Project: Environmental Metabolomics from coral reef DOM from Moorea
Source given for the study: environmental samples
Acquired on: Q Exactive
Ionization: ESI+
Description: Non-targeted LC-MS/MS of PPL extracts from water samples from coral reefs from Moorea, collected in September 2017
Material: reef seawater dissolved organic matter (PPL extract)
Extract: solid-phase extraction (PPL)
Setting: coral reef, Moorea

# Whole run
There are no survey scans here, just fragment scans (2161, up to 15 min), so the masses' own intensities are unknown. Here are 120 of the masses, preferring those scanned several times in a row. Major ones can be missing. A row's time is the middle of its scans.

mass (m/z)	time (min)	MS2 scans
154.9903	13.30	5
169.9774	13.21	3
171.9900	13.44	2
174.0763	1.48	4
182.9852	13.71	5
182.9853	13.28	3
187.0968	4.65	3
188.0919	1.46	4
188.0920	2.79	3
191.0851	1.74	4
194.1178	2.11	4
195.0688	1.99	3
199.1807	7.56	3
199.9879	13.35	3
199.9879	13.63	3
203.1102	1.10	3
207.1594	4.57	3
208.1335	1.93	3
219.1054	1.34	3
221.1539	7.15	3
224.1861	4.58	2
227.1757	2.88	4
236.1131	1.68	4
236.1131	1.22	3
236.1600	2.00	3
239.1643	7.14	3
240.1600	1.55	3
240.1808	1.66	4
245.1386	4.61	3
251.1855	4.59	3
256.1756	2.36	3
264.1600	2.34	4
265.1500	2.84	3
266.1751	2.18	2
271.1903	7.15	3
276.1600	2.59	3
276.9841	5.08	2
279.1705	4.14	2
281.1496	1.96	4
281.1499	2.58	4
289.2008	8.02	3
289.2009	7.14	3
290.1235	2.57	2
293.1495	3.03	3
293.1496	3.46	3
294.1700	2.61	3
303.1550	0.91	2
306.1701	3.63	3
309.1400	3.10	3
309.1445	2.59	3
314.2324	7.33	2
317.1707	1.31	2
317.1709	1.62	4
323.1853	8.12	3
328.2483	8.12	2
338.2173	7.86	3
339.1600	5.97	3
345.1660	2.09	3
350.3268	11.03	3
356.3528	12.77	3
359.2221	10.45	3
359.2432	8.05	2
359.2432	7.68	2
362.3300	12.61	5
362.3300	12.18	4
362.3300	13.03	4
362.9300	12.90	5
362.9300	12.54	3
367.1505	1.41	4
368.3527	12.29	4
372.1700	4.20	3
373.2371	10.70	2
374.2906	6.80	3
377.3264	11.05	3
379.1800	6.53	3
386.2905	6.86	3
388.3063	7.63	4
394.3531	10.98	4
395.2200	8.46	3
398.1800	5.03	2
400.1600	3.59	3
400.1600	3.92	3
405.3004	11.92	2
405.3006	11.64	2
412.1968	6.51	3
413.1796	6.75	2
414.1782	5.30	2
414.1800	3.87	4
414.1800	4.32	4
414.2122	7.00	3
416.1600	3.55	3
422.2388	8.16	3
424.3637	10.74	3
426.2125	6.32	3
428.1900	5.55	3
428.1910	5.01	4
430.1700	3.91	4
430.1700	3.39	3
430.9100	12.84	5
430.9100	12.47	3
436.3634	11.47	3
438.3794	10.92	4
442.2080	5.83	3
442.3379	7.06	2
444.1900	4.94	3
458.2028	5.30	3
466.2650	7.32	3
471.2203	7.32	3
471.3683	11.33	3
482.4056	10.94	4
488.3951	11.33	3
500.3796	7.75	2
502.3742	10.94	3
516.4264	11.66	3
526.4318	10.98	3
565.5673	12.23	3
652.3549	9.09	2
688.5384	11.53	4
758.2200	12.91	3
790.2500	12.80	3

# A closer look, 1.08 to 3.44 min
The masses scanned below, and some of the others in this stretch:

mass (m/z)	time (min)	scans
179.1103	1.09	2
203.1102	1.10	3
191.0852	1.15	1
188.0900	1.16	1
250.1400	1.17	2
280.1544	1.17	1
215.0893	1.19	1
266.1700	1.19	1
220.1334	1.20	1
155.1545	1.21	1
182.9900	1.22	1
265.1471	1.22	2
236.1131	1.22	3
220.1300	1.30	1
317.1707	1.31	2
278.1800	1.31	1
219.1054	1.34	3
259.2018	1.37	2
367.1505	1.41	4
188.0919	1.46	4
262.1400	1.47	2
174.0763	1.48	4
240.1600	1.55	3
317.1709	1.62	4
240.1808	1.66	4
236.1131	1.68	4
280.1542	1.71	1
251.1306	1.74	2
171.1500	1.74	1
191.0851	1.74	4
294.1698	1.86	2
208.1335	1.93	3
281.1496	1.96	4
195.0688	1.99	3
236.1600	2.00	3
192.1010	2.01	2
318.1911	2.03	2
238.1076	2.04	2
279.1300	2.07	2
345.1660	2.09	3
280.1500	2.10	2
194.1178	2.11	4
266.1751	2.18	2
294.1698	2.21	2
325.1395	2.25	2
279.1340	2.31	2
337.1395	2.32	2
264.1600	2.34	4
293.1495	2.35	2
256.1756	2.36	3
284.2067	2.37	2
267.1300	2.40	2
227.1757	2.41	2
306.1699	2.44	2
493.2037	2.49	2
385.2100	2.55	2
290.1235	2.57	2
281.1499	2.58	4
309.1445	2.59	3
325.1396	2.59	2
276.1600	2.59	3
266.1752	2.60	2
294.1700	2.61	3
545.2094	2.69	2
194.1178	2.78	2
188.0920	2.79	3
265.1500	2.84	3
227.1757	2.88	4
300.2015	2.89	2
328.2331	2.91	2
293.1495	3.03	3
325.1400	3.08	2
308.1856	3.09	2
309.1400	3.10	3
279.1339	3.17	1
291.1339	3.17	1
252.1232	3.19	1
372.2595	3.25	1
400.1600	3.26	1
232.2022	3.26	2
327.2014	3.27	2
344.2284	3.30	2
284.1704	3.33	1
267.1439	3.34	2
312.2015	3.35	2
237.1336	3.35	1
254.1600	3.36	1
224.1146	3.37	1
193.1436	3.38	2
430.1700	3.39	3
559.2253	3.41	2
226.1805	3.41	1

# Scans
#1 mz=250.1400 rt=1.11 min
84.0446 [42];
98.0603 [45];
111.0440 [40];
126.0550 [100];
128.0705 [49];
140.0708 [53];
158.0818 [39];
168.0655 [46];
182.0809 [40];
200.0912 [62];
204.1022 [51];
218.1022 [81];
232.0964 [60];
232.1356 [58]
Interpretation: By mass alone: 158.0818 C7H12NO3+, 140.0708 C7H10NO2+, 128.0705 C6H10NO2+, 126.0550 C6H8NO2+, 111.0440 C6H7O2+, 98.0603 C5H8NO+, 84.0446 C4H6NO+. Commonly read as 84.0446 (glutamate or glutamine fragment), though other structures fit.

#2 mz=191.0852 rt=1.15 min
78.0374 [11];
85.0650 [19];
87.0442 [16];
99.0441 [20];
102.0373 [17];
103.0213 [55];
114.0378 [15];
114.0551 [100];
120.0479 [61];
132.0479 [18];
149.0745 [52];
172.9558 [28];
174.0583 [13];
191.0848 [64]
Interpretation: Ion C7H15N2O2S+, likely [M+H]+ of C7H14N2O2S; structure open. (p = 0.86). Likely class: Carboxylic acids and derivatives.
Assigned peaks: 78.0374 = C2H8NS+ | 85.0650 = C5H9O+ | 87.0442 = C4H7O2+ | 99.0441 = C5H7O2+ (loss of C2H8N2S) | 102.0373 = C4H8NS+ (loss of C3H7NO2) | 103.0213 = C4H7OS+ (loss of C3H8N2O) | 114.0378 = C5H8NS+ (loss of C2H7NO2) | 114.0551 = C5H8NO2+ (loss of C2H7NS) | 120.0479 = C4H10NOS+ (loss of C3H5NO) | 132.0479 = C5H10NOS+ (loss of C2H5NO) | 149.0745 = C5H13N2OS+ (loss of C2H2O) | 174.0583 = C7H12NO2S+ (loss of NH3) | 191.0848 = C7H15N2O2S+ precursor
Structure candidates for C7H14N2O2S [M+H]+, most likely first: S-[2-(3-aminopropanoylamino)ethyl] ethanethioate, CC(=O)SCCNC(=O)CCN 0.27 | CC(=O)NCCC(=O)SCCN (in silico) 0.04 | none of these 0.69

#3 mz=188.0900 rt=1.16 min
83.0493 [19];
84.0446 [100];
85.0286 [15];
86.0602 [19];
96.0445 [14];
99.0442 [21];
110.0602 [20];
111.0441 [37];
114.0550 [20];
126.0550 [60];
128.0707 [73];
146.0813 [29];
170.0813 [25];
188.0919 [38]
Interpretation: Ion C8H14NO4+, likely [M+H]+ of C8H13NO4; structure open. (p = 0.83).
Assigned peaks: 83.0493 = C5H7O+ | 84.0446 = C4H6NO+ | 85.0286 = C4H5O2+ | 86.0602 = C4H8NO+ | 96.0445 = C5H6NO+ (loss of C3H8O3) | 99.0442 = C5H7O2+ (loss of C3H7NO2) | 110.0602 = C6H8NO+ (loss of C2H6O3) | 111.0441 = C6H7O2+ (loss of C2H7NO2) | 114.0550 = C5H8NO2+ (loss of C3H6O2) | 126.0550 = C6H8NO2+ (loss of C2H6O2) | 128.0707 = C6H10NO2+ (loss of C2H4O2) | 146.0813 = C6H12NO3+ (loss of C2H2O) | 170.0813 = C8H12NO3+ (loss of H2O) | 188.0919 = C8H14NO4+ precursor

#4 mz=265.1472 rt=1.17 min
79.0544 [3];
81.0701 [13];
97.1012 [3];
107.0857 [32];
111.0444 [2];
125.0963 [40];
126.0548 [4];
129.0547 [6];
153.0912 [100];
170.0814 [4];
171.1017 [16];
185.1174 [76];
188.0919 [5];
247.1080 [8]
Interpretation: Ranked ion formulas (unconfirmed): C12H25O4S+ 0.64. The first would be C12H24O4S as [M+H]+. If C12H25O4S+: fragment formulas: 185.1174 C10H17O3+, 171.1017 C9H15O3+, 153.0912 C9H13O2+, 129.0547 C6H9O3+, 125.0963 C8H13O+, 107.0857 C8H11+, 81.0701 C6H9+.

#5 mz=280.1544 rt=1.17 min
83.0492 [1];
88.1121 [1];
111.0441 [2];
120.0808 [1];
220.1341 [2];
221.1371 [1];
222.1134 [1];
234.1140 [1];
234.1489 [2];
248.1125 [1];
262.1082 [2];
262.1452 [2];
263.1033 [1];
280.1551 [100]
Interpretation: Ion formula C15H22NO4+; adduct and structure open. (p = 0.92).
Assigned peaks: 83.0492 = C5H7O+ | 88.1121 = C5H14N+ | 111.0441 = C6H7O2+ | 120.0808 = C8H10N+ | 220.1341 = C13H18NO2+ (loss of C2H4O2) | 222.1134 = C12H16NO3+ (loss of C3H6O) | 234.1489 = C14H20NO2+ (loss of CH2O2) | 280.1551 = C15H22NO4+ precursor

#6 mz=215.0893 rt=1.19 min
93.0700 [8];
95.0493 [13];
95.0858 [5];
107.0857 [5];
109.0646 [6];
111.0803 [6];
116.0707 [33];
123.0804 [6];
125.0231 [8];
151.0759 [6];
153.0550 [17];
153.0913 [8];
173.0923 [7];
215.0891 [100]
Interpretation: Best ion formula, uncertain: C8H16NaO5+.

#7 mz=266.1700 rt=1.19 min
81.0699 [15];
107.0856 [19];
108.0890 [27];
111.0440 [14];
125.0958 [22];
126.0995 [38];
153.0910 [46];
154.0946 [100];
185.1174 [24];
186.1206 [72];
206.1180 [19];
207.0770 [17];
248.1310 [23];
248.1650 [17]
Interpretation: By mass alone: 107.0856 C8H11+, 81.0699 C6H9+.

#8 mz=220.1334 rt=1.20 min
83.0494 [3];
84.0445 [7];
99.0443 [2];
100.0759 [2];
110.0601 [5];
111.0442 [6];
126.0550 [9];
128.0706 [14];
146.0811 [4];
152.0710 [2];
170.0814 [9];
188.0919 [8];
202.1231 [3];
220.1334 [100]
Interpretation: Ion C13H18NO2+, likely [M+H]+ of C13H17NO2; structure open. (p = 0.79).
Assigned peaks: 83.0494 = C5H7O+ | 84.0445 = C4H6NO+ | 99.0443 = C5H7O2+ | 100.0759 = C5H10NO+ | 110.0601 = C6H8NO+ | 111.0442 = C6H7O2+ | 126.0550 = C6H8NO2+ (loss of C7H10) | 128.0706 = C6H10NO2+ (loss of C7H8) | 152.0710 = C8H10NO2+ (loss of C5H8) | 202.1231 = C13H16NO+ (loss of H2O) | 220.1334 = C13H18NO2+ precursor

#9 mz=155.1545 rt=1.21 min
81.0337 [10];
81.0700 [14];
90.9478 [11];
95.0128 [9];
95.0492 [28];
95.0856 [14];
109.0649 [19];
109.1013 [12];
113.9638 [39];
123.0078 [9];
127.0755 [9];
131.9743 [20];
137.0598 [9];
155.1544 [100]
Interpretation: By mass alone: 109.1013 C8H13+, 95.0856 C7H11+, 81.0700 C6H9+.

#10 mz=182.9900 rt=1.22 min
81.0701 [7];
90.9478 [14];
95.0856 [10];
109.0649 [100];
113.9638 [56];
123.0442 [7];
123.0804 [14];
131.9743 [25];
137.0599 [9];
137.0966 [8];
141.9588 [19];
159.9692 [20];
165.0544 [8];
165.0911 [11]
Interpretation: Reads as inorganic or metal-containing ion. (p = 0.80)

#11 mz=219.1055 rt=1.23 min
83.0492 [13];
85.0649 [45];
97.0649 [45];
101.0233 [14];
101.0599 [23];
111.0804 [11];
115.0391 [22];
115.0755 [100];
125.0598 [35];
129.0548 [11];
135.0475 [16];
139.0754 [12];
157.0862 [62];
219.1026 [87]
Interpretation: Ranked ion formulas (unconfirmed): C10H19O3S+ 0.54. If C10H19O3S+: peaks explained: 157.0862 C8H13O3+, 139.0754 C8H11O2+, 135.0475 C5H11O2S+, 129.0548 C6H9O3+, 125.0598 C7H9O2+, 115.0755 C6H11O2+, 115.0391 C5H7O3+, 111.0804 C7H11O+, 101.0599 C5H9O2+, 101.0233 C4H5O3+, 97.0649 C6H9O+, 85.0649 C5H9O+, 83.0492 C5H7O+.

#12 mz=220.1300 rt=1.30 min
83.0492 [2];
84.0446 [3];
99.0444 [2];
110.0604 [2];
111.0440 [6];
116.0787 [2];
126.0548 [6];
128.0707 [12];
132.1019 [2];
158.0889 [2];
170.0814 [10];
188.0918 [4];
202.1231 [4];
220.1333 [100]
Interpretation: Ranked ion formulas (unconfirmed): C8H18N3O4+ 0.58. The first would be C8H17N3O4 as [M+H]+. If C8H18N3O4+: assigned ions: 132.1019 C6H14NO2+, 128.0707 C6H10NO2+, 126.0548 C6H8NO2+, 111.0440 C6H7O2+, 110.0604 C6H8NO+, 99.0444 C5H7O2+, 84.0446 C4H6NO+, 83.0492 C5H7O+.

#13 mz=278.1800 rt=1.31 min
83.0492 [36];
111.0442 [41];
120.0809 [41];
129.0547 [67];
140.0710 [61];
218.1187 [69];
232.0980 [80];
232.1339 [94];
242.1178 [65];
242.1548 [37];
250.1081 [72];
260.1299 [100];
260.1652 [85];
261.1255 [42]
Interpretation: Not annotated.

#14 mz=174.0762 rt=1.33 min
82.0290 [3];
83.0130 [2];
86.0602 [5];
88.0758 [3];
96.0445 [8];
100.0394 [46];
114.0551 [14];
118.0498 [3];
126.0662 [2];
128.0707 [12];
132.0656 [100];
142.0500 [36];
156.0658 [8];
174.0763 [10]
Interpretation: Ion C7H12NO4+, likely [M+H]+ of C7H11NO4; structure open. (p = 0.90).
Assigned peaks: 86.0602 = C4H8NO+ (loss of C3H4O3) | 96.0445 = C5H6NO+ (loss of C2H6O3) | 100.0394 = C4H6NO2+ (loss of C3H6O2) | 114.0551 = C5H8NO2+ (loss of C2H4O2) | 128.0707 = C6H10NO2+ (loss of CH2O2) | 132.0656 = C5H10NO3+ (loss of C2H2O) | 142.0500 = C6H8NO3+ (loss of CH4O) | 156.0658 = C7H10NO3+ (loss of H2O) | 174.0763 = C7H12NO4+ precursor

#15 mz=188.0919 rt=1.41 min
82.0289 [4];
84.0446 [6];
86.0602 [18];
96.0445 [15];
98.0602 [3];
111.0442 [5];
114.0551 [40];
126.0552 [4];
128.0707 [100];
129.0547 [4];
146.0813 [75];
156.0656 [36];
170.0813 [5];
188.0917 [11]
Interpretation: Ion formula C8H14NO4+; adduct and structure open. (p = 1.00). Likely class: Organooxygen compounds.
Assigned peaks: 82.0289 = C4H4NO+ | 84.0446 = C4H6NO+ | 86.0602 = C4H8NO+ | 96.0445 = C5H6NO+ (loss of C3H8O3) | 111.0442 = C6H7O2+ (loss of C2H7NO2) | 114.0551 = C5H8NO2+ (loss of C3H6O2) | 126.0552 = C6H8NO2+ (loss of C2H6O2) | 128.0707 = C6H10NO2+ (loss of C2H4O2) | 129.0547 = C6H9O3+ (loss of C2H5NO) | 146.0813 = C6H12NO3+ (loss of C2H2O) | 156.0656 = C7H10NO3+ (loss of CH4O) | 170.0813 = C8H12NO3+ (loss of H2O) | 188.0917 = C8H14NO4+ precursor

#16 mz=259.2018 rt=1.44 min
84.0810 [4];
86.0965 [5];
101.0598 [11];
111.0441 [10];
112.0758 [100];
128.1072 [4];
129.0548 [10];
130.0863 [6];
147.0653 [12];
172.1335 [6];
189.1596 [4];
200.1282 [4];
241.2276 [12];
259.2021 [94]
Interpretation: Best ion formula, uncertain: C13H27N2O3+. (p = 0.84).
Assigned peaks: 86.0965 = C5H12N+ | 101.0598 = C5H9O2+ | 111.0441 = C6H7O2+ | 112.0758 = C6H10NO+ | 129.0548 = C6H9O3+ | 130.0863 = C6H12NO2+ | 172.1335 = C9H18NO2+ (loss of C4H9NO) | 200.1282 = C10H18NO3+ (loss of C3H9N) | 259.2021 = C13H27N2O3+ precursor

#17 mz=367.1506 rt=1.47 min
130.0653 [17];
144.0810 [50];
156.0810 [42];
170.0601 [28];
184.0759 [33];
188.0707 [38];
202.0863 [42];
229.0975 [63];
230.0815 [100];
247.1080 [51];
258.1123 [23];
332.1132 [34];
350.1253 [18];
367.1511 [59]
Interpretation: Ion C17H23N2O7+; neutral C17H22N2O7, RDBE 8; structure open.
Assigned peaks: 130.0653 = C9H8N+ | 144.0810 = C10H10N+ | 156.0810 = C11H10N+ | 170.0601 = C11H8NO+ | 184.0759 = C12H10NO+ | 188.0707 = C11H10NO2+ | 202.0863 = C12H12NO2+ | 229.0975 = C13H13N2O2+ | 230.0815 = C13H12NO3+ | 247.1080 = C13H15N2O3+ | 258.1123 = C15H16NO3+ | 332.1132 = C17H18NO6+ (loss of H2O + NH3) | 367.1511 = C17H23N2O7+ precursor

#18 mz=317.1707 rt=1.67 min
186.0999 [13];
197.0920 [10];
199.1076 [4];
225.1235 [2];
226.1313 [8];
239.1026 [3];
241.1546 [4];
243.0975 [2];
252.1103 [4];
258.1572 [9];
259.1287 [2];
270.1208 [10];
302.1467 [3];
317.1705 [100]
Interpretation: Ion C14H25N2O6+, likely [M+H]+ of C14H24N2O6; structure open. (p = 1.00). Likely class: Carboxylic acids and derivatives.
Assigned peaks: 197.0920 = C9H13N2O3+ | 199.1076 = C9H15N2O3+ | 225.1235 = C11H17N2O3+ (loss of C3H8O3) | 226.1313 = C11H18N2O3+• | 239.1026 = C11H15N2O4+ | 241.1546 = C12H21N2O3+ (loss of C2H4O3) | 243.0975 = C10H15N2O5+ (loss of C4H10O) | 252.1103 = C12H16N2O4+• | 259.1287 = C11H19N2O5+ (loss of C3H6O) | 270.1208 = C12H18N2O5+• | 302.1467 = C13H22N2O6+• | 317.1705 = C14H25N2O6+ precursor

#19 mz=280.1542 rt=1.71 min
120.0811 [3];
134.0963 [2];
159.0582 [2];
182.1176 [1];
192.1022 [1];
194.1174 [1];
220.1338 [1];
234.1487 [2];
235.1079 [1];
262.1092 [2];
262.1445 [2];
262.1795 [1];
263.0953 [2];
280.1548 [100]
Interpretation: Best ion formula, uncertain: C15H22NO4+. (p = 0.78).
Assigned peaks: 120.0811 = C8H10N+ | 134.0963 = C9H12N+ | 182.1176 = C10H16NO2+ (loss of C5H6O2) | 192.1022 = C11H14NO2+ (loss of C4H8O2) | 194.1174 = C11H16NO2+ (loss of C4H6O2) | 220.1338 = C13H18NO2+ (loss of C2H4O2) | 234.1487 = C14H20NO2+ (loss of CH2O2) | 262.1445 = C15H20NO3+ (loss of H2O) | 280.1548 = C15H22NO4+ precursor

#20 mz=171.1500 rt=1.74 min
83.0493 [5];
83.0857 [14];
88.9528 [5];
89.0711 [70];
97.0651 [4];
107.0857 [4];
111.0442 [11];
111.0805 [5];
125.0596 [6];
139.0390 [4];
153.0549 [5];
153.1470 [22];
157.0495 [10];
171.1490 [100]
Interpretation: Ion C9H19N2O+, likely [M+H]+ of C9H18N2O; structure open. (p = 0.93).
Assigned peaks: 83.0493 = C5H7O+ (loss of C4H12N2) | 83.0857 = C6H11+ (loss of C3H8N2O) | 89.0711 = C3H9N2O+ (loss of C6H10) | 97.0651 = C6H9O+ (loss of C3H10N2) | 107.0857 = C8H11+ | 111.0805 = C7H11O+ (loss of C2H8N2) | 171.1490 = C9H19N2O+ precursor

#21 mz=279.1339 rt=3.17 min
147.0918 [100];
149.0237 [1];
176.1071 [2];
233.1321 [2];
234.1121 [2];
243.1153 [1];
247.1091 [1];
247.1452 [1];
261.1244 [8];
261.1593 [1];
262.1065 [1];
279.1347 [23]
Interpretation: Ion formula C14H19N2O4+; adduct and structure open. (p = 1.00). Likely class: Nucleoside and nucleotide analogues.
Assigned peaks: 147.0918 = C9H11N2+ | 261.1244 = C14H17N2O3+ (loss of H2O) | 279.1347 = C14H19N2O4+ precursor

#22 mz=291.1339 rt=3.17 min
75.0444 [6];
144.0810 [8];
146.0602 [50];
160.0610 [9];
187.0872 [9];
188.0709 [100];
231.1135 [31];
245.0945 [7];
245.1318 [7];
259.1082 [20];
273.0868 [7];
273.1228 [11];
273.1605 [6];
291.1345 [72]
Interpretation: Ion formula C15H19N2O4+; adduct and structure open. (p = 1.00).
Assigned peaks: 75.0444 = C3H7O2+ | 144.0810 = C10H10N+ | 146.0602 = C9H8NO+ | 160.0610 = C6H10NO4+ | 187.0872 = C11H11N2O+ | 188.0709 = C11H10NO2+ | 231.1135 = C13H15N2O2+ (loss of C2H4O2) | 259.1082 = C14H15N2O3+ (loss of CH4O) | 273.1228 = C15H17N2O3+ (loss of H2O) | 291.1345 = C15H19N2O4+ precursor

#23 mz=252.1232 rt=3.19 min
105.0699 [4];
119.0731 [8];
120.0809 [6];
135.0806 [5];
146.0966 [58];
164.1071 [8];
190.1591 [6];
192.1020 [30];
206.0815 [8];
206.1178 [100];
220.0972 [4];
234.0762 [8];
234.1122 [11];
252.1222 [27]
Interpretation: Ion C13H18NO4+, likely [M+H]+ of C13H17NO4; structure open. (p = 0.96). Likely class: Carboxylic acids and derivatives.
Assigned peaks: 120.0809 = C8H10N+ | 135.0806 = C9H11O+ | 146.0966 = C10H12N+ | 164.1071 = C10H14NO+ (loss of C3H4O3) | 192.1020 = C11H14NO2+ (loss of C2H4O2) | 206.0815 = C11H12NO3+ (loss of C2H6O) | 206.1178 = C12H16NO2+ (loss of CH2O2) | 220.0972 = C12H14NO3+ (loss of CH4O) | 234.1122 = C13H16NO3+ (loss of H2O) | 252.1222 = C13H18NO4+ precursor
Structure candidates for C13H17NO4 [M+H]+, most likely first: COC(=O)C(C)NC(Cc1ccccc1)C(=O)O (in silico) 0.10 | 1-methyl hydrogen 3-phenyl-2(s),2'(s)-iminodipropionate, COC(=O)C(Cc1ccccc1)NC(C)C(=O)O 0.08 | CC(CC(=O)O)NC(Cc1ccccc1)C(=O)O (in silico) 0.04 | none of these 0.78

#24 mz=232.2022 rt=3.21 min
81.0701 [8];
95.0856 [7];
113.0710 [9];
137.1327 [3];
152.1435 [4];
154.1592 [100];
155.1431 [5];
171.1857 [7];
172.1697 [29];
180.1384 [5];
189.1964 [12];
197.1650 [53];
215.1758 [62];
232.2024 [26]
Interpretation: Ion C11H26N3O2+, likely [M+H]+ of C11H25N3O2; structure open. (p = 0.77).
Assigned peaks: 81.0701 = C6H9+ | 95.0856 = C7H11+ | 113.0710 = C5H9N2O+ | 152.1435 = C10H18N+ | 154.1592 = C10H20N+ (loss of CH6N2O2) | 155.1431 = C10H19O+ (loss of CH7N3O) | 171.1857 = C10H23N2+ (loss of CH3NO2) | 172.1697 = C10H22NO+ (loss of CH4N2O) | 189.1964 = C10H25N2O+ (loss of HNCO) | 197.1650 = C11H21N2O+ (loss of H2O + NH3) | 215.1758 = C11H23N2O2+ (loss of NH3) | 232.2024 = C11H26N3O2+ precursor

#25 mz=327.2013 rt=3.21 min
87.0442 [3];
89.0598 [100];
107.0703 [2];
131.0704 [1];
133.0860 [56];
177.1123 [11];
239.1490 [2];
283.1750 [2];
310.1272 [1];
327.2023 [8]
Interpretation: C14H30O8, seen as [M+H]+; assigned to heptaethylene glycol, OCCOCCOCCOCCOCCOCCOCCO. (p = 0.98). Likely class: Organooxygen compounds.
Assigned peaks: 89.0598 = C4H9O2+ (piece *CCOCCO) | 133.0860 = C6H13O3+ (piece *CCOCCOCCO) | 177.1123 = C8H17O4+ (piece *CCOCCOCCOCCO) | 327.2023 = C14H31O8+ precursor
Structure candidates for C14H30O8 [M+H]+, most likely first: heptaethylene glycol, OCCOCCOCCOCCOCCOCCOCCO 0.98 | none of these 0.02

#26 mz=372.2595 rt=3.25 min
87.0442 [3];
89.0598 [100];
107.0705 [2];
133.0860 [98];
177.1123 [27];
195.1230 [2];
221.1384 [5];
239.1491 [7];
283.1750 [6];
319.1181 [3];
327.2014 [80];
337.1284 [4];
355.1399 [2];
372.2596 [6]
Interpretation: Ion C16H38NO8+, likely [M+NH4]+ of C16H34O8; structure open. (p = 0.96). Likely class: Organooxygen compounds.
Assigned peaks: 89.0598 = C4H9O2+ | 133.0860 = C6H13O3+ | 177.1123 = C8H17O4+ | 239.1491 = C10H23O6+ | 283.1750 = C12H27O7+ (loss of C4H11NO) | 327.2014 = C14H31O8+ (loss of C2H7N) | 372.2596 = C16H38NO8+ precursor
Structure candidates for C16H34O8 [M+NH4]+, most likely first: CCOCCOCCOCCOCCOCCOCCOCCO 0.20 | none of these 0.80

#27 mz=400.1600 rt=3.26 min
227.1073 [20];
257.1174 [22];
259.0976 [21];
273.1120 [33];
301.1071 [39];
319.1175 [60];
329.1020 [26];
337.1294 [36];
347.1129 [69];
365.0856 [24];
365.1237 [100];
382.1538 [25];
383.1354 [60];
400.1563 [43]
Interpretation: Ion C18H26NO9+, likely [M+NH4]+ of C18H22O9; structure open. (p = 0.97).
Assigned peaks: 227.1073 = C15H15O2+ | 257.1174 = C16H17O3+ | 259.0976 = C15H15O4+ | 273.1120 = C16H17O4+ | 301.1071 = C17H17O5+ | 319.1175 = C17H19O6+ | 329.1020 = C18H17O6+ | 337.1294 = C17H21O7+ (loss of CH5NO2) | 347.1129 = C18H19O7+ (loss of 2 H2O + NH3) | 365.1237 = C18H21O8+ (loss of H2O + NH3) | 400.1563 = C18H26NO9+ precursor

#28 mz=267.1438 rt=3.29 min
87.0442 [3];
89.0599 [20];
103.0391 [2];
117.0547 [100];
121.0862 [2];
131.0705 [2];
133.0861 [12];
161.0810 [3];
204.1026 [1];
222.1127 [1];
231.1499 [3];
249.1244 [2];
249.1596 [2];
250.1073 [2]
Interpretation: Ion C11H23O7+, likely [M+H]+ of C11H22O7; structure open. (p = 0.99). Likely class: Carboxylic acids and derivatives.
Assigned peaks: 89.0599 = C4H9O2+ | 117.0547 = C5H9O3+ | 133.0861 = C6H13O3+
Structure candidates for C11H22O7 [M+H]+, most likely first: COC(=O)COCCOCCOCCOCCO 0.37 | none of these 0.63

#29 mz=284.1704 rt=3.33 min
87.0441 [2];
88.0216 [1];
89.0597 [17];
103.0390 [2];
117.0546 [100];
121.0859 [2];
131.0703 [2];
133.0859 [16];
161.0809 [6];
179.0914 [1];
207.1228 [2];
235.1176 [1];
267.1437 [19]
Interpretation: Comes out with scan 28, and together they fit one molecule, C11H22O7, as [M+H]+ there and [M+NH4]+ here. [M+NH4]+ of C11H22O7; best candidate, uncertain: COC(=O)COCCOCCOCCOCCO. (p = 0.69). Likely class: Carboxylic acids and derivatives.
Assigned peaks: 89.0597 = C4H9O2+ | 117.0546 = C5H9O3+ | 133.0859 = C6H13O3+ | 267.1437 = C11H23O7+ (loss of NH3)
Structure candidates for C11H22O7 [M+NH4]+, most likely first: COC(=O)COCCOCCOCCOCCO 0.69 | none of these 0.31

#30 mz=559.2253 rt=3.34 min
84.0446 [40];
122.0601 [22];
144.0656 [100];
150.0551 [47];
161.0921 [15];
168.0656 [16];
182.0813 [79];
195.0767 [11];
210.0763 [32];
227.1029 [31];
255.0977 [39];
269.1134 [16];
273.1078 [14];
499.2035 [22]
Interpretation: Ion C23H35N4O12+, likely [M+H]+ of C23H34N4O12; structure open. (p = 0.90).
Assigned peaks: 84.0446 = C4H6NO+ | 122.0601 = C7H8NO+ | 144.0656 = C6H10NO3+ | 150.0551 = C8H8NO2+ | 161.0921 = C6H13N2O3+ | 168.0656 = C8H10NO3+ | 182.0813 = C9H12NO3+ | 195.0767 = C9H11N2O3+ | 210.0763 = C10H12NO4+ | 227.1029 = C10H15N2O4+ | 255.0977 = C11H15N2O5+ | 269.1134 = C12H17N2O5+ | 273.1078 = C11H17N2O6+ | 499.2035 = C21H31N4O10+ (loss of C2H4O2)

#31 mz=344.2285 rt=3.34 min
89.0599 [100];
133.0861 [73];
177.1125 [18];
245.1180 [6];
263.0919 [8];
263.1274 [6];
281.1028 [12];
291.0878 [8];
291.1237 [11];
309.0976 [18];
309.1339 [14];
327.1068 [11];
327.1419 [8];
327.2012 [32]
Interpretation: Appears at about the same time as scan 25, and together they fit one molecule, C14H30O8, as [M+H]+ there and [M+NH4]+ here. Likely heptaethylene glycol, OCCOCCOCCOCCOCCOCCOCCO or a close isomer (C14H30O8, [M+NH4]+). (p = 0.89).
Assigned peaks: 89.0599 = C4H9O2+ | 133.0861 = C6H13O3+ | 177.1125 = C8H17O4+ | 327.2012 = C14H31O8+ (loss of NH3)
Structure candidates for C14H30O8 [M+NH4]+, most likely first: heptaethylene glycol, OCCOCCOCCOCCOCCOCCOCCO 0.14 | none of these 0.86

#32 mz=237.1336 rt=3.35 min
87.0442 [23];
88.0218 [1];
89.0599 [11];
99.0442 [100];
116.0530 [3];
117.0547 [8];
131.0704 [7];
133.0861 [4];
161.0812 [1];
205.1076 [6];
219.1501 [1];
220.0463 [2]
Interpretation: Ion formula C10H21O6+; adduct and structure open. (p = 1.00). Likely class: Carboxylic acids and derivatives.
Assigned peaks: 87.0442 = C4H7O2+ | 89.0599 = C4H9O2+ | 99.0442 = C5H7O2+ | 117.0547 = C5H9O3+ | 131.0704 = C6H11O3+ | 133.0861 = C6H13O3+ | 205.1076 = C9H17O5+ (loss of CH4O)

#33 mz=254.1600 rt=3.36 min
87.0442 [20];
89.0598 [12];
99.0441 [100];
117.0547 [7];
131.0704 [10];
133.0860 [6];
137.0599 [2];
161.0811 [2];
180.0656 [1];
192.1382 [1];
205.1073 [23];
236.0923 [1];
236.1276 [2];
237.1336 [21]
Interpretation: Ion C10H24NO6+, likely [M+NH4]+ of C10H20O6; structure open. (p = 0.98).
Assigned peaks: 87.0442 = C4H7O2+ | 89.0598 = C4H9O2+ | 99.0441 = C5H7O2+ | 117.0547 = C5H9O3+ | 131.0704 = C6H11O3+ | 133.0860 = C6H13O3+ | 205.1073 = C9H17O5+ | 237.1336 = C10H21O6+ (loss of NH3)
Structure candidates for C10H20O6 [M+NH4]+, most likely first: methyl 3-[2-[2-(2-hydroxyethoxy)ethoxy]ethoxy]propanoate, COC(=O)CCOCCOCCOCCO 0.21 | COCCOC(=O)CCOCCOCCO (in silico) 0.03 | none of these 0.76

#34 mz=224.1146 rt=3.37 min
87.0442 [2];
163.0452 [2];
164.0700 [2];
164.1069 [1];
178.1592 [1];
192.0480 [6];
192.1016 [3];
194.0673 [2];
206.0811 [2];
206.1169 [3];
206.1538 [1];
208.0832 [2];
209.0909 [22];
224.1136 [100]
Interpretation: Ion C9H14N5O2+, likely [M+H]+ of C9H13N5O2; structure open. (p = 0.71).
Assigned peaks: 87.0442 = C4H7O2+ | 194.0673 = C7H8N5O2+ (loss of C2H6) | 208.0832 = C8H10N5O2+ (loss of CH4) | 209.0909 = C8H11N5O2+• | 224.1136 = C9H14N5O2+ precursor

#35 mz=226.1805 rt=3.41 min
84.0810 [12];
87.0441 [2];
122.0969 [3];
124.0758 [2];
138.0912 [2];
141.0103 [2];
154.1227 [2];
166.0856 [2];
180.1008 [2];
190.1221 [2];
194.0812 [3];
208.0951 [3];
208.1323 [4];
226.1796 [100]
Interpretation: Ion formula C13H24NO2+; adduct and structure open. Another ion of the same compound would help confirm this. (p = 0.91).
Assigned peaks: 87.0441 = C4H7O2+ | 154.1227 = C9H16NO+ (loss of C4H8O) | 226.1796 = C13H24NO2+ precursor

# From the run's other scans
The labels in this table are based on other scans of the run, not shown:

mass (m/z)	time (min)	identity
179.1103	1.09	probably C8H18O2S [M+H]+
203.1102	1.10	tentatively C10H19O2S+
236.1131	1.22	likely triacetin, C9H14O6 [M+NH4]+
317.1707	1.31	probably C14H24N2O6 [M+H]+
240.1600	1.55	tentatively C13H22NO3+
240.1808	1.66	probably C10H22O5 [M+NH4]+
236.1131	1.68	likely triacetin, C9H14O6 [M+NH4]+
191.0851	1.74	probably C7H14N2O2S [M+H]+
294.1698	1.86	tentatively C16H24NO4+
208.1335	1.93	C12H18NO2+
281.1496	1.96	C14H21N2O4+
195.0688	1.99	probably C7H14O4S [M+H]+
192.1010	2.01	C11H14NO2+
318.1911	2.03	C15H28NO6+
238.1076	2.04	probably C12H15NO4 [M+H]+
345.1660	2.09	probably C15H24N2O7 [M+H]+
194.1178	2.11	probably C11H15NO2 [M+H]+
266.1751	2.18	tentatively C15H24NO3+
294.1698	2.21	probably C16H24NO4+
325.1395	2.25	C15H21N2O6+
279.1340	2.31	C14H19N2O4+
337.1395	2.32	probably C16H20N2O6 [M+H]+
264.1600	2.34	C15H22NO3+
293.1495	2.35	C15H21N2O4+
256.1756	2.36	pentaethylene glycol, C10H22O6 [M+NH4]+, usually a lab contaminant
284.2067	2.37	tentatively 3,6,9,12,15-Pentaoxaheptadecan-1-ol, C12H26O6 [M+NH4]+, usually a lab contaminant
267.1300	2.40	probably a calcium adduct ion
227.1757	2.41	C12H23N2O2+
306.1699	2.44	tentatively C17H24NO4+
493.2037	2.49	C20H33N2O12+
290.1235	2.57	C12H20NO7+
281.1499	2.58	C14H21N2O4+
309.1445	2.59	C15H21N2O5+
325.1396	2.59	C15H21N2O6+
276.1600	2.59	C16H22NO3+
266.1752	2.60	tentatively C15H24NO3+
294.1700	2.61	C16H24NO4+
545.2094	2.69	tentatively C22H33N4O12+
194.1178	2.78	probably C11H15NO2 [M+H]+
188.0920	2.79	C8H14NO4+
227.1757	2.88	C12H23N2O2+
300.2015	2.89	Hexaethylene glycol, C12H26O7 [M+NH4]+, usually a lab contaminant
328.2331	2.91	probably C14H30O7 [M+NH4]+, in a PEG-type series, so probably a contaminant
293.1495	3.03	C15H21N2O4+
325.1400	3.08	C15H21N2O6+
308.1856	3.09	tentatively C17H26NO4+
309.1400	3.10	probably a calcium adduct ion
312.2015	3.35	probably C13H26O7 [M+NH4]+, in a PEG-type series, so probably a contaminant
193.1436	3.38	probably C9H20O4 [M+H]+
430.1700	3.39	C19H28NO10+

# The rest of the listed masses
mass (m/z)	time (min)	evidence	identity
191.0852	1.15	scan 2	probably C7H14N2O2S [M+H]+
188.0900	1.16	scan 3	probably C8H13NO4 [M+H]+
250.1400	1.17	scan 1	not assigned
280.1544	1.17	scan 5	C15H22NO4+
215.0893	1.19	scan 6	tentatively C8H16NaO5+
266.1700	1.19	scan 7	not assigned
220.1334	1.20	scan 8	probably C13H17NO2 [M+H]+
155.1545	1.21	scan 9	not assigned
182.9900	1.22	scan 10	probably an inorganic or metal-containing ion
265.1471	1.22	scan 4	not assigned
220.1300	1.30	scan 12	not assigned
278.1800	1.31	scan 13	not assigned
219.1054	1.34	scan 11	not assigned
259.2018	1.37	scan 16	tentatively C13H27N2O3+
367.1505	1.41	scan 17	C17H23N2O7+
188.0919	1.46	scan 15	C8H14NO4+
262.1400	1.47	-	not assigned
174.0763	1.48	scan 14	probably C7H11NO4 [M+H]+
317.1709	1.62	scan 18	probably C14H24N2O6 [M+H]+
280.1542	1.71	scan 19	tentatively C15H22NO4+
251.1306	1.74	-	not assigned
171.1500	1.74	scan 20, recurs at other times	probably C9H18N2O [M+H]+ (perhaps background, or a peak's tail)
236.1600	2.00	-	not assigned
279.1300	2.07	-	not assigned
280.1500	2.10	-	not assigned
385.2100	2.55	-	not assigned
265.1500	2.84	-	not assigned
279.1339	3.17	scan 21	C14H19N2O4+
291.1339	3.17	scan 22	C15H19N2O4+
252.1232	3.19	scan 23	probably C13H17NO4 [M+H]+
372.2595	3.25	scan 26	probably C16H34O8 [M+NH4]+, in a PEG-type series, so probably a contaminant
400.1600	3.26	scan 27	probably C18H22O9 [M+NH4]+
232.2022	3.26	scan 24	probably C11H25N3O2 [M+H]+
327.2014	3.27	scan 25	heptaethylene glycol, C14H30O8 [M+H]+, usually a lab contaminant
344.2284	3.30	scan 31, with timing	probably [M+NH4]+ of the molecule that gives 327.2014 (heptaethylene glycol), usually a lab contaminant
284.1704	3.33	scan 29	tentatively COC(=O)COCCOCCOCCOCCO, C11H22O7 [M+NH4]+, usually a lab contaminant
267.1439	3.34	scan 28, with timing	probably [M+H]+ of the molecule that gives 284.1704 (tentatively COC(=O)COCCOCCOCCOCCO), usually a lab contaminant
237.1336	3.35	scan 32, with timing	probably [M+H]+ of the molecule that gives 254.1600 (C10H20O6)
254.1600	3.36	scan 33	probably C10H20O6 [M+NH4]+
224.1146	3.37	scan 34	probably C9H13N5O2 [M+H]+
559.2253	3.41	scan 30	probably C23H34N4O12 [M+H]+
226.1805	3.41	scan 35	probably C13H24NO2+

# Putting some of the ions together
- At 3.27 min, 2 masses probably come from one molecule, heptaethylene glycol (C14H30O8), usually a lab contaminant: 327.2014 [M+H]+ and 344.2284 [M+NH4]+.
- At 3.33 min, 2 masses probably come from one molecule, tentatively COC(=O)COCCOCCOCCOCCO (C11H22O7), usually a lab contaminant: 284.1704 [M+NH4]+ and 267.1439 [M+H]+.
- At 3.36 min, 2 masses probably come from one molecule, C10H20O6: 254.1600 [M+NH4]+ and 237.1336 [M+H]+.